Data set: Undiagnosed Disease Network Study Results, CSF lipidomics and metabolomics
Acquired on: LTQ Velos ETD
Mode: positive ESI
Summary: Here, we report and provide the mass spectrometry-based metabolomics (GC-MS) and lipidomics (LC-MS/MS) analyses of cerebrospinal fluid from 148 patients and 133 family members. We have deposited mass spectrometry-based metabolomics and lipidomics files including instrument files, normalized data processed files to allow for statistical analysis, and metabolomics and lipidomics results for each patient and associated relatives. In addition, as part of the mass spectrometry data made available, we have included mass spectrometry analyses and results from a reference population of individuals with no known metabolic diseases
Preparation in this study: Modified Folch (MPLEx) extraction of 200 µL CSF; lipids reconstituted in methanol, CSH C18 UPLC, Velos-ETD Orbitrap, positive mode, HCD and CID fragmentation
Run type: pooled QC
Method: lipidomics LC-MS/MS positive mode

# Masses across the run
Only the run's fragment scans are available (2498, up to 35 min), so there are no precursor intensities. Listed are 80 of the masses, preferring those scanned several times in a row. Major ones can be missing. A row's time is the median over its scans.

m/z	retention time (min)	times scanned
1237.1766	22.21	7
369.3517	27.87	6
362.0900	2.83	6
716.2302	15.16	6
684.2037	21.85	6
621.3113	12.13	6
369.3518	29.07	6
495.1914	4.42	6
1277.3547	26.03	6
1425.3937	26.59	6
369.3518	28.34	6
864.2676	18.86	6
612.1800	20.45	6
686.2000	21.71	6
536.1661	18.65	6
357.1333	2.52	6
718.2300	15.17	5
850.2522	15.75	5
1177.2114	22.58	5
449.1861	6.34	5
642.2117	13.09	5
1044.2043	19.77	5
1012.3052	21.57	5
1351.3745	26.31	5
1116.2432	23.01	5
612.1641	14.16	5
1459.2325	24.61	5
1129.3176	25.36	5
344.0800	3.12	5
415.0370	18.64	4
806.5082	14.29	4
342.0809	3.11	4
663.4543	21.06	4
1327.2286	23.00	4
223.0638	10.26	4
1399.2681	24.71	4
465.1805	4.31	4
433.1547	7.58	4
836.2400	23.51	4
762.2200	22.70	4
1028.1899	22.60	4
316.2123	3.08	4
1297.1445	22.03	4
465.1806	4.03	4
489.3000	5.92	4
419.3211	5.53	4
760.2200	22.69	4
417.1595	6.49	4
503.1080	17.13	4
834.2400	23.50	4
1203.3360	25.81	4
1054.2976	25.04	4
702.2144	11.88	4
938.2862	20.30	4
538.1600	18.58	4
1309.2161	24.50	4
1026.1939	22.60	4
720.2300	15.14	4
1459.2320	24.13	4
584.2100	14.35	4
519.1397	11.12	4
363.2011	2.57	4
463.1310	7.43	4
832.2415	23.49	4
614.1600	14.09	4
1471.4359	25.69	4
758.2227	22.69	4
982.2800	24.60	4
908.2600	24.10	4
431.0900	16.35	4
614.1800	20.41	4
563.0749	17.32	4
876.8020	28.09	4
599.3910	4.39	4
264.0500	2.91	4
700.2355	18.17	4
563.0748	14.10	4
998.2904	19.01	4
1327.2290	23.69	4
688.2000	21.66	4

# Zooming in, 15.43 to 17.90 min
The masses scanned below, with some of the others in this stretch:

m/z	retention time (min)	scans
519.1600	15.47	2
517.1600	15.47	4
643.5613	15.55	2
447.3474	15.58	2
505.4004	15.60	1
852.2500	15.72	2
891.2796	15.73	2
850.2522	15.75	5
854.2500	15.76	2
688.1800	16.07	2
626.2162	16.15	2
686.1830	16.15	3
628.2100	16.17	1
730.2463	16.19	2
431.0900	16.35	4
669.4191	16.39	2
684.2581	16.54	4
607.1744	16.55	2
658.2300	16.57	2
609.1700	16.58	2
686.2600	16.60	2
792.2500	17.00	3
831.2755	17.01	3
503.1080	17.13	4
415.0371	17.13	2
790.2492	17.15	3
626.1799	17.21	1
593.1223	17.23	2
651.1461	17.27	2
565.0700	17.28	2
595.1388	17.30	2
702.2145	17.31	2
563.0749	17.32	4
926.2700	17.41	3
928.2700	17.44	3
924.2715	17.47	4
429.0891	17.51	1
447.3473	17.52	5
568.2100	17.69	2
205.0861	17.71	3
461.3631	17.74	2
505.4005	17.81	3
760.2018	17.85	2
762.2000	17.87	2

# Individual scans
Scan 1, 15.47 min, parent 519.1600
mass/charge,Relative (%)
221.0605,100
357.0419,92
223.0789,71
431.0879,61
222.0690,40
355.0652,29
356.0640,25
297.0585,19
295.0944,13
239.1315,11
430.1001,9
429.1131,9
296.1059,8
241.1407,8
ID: Reads as siloxane background ion. A better scan would help confirm this. Confidence 0.93.

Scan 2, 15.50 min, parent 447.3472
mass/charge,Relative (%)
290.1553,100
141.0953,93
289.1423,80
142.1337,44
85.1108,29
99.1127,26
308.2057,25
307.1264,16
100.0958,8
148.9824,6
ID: Best ion formula, uncertain: C28H47O4+. A better scan would help confirm this. Much of the strong signal is not assigned to this ion.

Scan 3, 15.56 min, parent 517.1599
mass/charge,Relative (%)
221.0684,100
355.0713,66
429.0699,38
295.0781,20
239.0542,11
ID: Reads as siloxane background ion. A better scan would help confirm this. Confidence 0.93.

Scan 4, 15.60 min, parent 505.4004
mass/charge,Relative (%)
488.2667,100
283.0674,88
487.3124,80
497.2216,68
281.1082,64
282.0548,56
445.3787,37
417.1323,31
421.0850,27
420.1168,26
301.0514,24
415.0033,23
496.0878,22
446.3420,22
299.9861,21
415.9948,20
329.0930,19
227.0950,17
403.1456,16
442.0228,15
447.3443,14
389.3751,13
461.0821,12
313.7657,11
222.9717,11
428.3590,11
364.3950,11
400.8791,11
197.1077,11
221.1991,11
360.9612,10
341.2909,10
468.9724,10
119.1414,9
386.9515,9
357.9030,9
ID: Precursor loses C2H4O2 to 445.3787. Best ion formula, uncertain: C30H53N2O4+. A better scan would help confirm this. Much of the strong signal is not assigned to this ion.

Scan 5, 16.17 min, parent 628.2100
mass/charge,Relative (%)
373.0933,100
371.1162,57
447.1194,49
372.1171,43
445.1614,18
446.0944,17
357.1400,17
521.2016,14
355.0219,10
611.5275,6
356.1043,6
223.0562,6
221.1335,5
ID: Formula: undetermined. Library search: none.

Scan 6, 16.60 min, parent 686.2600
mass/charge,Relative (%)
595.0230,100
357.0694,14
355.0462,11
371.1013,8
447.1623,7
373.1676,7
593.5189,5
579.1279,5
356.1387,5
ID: Reads as siloxane background ion. A better scan would help confirm this. Confidence 0.90.

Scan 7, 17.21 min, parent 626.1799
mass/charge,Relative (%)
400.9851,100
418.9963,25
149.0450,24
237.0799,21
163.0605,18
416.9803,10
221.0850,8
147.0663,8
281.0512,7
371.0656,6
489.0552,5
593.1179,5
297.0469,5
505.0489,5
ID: Low-mass fragments fit 163.0605 C6H11O5+, 149.0450 C5H9O5+. Formula: undetermined. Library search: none.

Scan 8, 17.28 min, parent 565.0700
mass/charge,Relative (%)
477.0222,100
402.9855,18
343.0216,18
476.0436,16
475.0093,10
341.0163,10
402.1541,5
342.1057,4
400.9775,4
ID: Reads as siloxane background ion. A better scan would help confirm this. Confidence 0.93.

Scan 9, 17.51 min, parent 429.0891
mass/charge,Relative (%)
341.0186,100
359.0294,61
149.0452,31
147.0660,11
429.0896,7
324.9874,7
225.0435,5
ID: Reads as siloxane background ion. Confidence 0.95.

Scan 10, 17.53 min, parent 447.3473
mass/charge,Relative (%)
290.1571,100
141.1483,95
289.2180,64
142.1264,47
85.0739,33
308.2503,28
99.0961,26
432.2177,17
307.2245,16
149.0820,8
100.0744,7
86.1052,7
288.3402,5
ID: Best ion formula, uncertain: C28H47O4+. Much of the strong signal is not assigned to this ion.

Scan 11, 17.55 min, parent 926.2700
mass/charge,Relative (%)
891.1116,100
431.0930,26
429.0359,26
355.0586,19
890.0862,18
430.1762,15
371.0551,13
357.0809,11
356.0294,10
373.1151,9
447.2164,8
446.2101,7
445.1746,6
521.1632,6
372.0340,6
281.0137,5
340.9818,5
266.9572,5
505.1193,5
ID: Reads as siloxane background ion. A better scan would help confirm this. Confidence 0.93.

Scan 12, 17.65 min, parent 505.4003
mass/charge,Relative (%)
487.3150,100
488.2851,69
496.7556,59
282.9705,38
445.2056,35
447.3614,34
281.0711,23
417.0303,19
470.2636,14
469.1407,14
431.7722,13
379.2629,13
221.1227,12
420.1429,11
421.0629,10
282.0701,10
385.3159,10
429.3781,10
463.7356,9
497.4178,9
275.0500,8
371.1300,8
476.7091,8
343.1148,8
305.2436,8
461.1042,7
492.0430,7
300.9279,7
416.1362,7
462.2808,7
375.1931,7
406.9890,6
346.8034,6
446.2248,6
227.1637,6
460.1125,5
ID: Best ion formula, uncertain: C30H53N2O4+. A better scan would help confirm this. Much of the strong signal is not assigned to this ion.

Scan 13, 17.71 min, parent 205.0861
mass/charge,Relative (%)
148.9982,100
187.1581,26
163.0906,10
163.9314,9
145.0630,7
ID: Best ion formula, uncertain: C12H13O3+. A better scan would help confirm this. Much of the strong signal is not assigned to this ion.

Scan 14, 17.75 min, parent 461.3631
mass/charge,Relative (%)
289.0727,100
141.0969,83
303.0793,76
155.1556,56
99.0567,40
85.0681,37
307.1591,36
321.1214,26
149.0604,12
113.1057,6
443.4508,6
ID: Best ion formula, uncertain: C29H49O4+. A better scan would help confirm this. Much of the strong signal is not assigned to this ion.

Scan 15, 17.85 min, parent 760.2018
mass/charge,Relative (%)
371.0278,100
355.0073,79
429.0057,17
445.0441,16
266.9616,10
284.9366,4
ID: Reads as siloxane background ion. A better scan would help confirm this. Confidence 0.93.

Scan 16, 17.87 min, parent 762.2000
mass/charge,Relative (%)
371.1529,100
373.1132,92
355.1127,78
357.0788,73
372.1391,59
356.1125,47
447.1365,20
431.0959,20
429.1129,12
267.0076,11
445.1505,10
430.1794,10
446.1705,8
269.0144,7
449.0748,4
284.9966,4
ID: Reads as siloxane background ion. A better scan would help confirm this. Confidence 0.93.

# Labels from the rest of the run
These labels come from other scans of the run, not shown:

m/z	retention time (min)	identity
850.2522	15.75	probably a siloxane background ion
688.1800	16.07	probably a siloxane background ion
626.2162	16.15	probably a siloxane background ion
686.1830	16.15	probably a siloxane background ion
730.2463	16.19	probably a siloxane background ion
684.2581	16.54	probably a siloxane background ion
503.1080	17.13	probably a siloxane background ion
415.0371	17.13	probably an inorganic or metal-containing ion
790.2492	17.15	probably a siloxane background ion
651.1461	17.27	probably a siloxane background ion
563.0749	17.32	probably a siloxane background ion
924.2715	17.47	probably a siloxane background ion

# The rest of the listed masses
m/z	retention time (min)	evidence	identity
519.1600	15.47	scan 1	probably a siloxane background ion
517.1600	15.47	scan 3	probably a siloxane background ion
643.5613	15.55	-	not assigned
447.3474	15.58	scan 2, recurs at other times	tentatively C28H47O4+ (the spectrum may be mixed) (perhaps background, or a peak's tail)
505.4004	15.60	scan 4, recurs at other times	tentatively C30H53N2O4+ (the spectrum may be mixed) (perhaps background, or a peak's tail)
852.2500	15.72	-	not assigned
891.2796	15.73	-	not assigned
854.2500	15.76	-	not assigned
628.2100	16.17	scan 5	not assigned
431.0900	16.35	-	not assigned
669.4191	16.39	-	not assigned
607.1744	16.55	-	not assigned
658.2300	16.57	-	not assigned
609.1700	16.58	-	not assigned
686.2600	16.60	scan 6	probably a siloxane background ion
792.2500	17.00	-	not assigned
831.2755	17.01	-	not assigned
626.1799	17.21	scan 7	not assigned
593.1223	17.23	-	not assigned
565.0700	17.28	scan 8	probably a siloxane background ion
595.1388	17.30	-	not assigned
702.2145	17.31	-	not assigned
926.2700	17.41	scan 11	probably a siloxane background ion
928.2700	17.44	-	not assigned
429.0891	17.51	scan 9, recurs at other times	probably a siloxane background ion (perhaps background, or a peak's tail)
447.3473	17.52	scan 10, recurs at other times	tentatively C28H47O4+ (the spectrum may be mixed) (perhaps background, or a peak's tail)
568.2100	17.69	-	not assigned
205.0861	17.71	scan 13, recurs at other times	tentatively C12H13O3+ (the spectrum may be mixed) (perhaps background, or a peak's tail)
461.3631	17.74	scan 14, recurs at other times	tentatively C29H49O4+ (the spectrum may be mixed) (perhaps background, or a peak's tail)
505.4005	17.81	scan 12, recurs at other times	tentatively C30H53N2O4+ (the spectrum may be mixed) (perhaps background, or a peak's tail)
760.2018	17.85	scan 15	probably a siloxane background ion
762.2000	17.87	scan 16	probably a siloxane background ion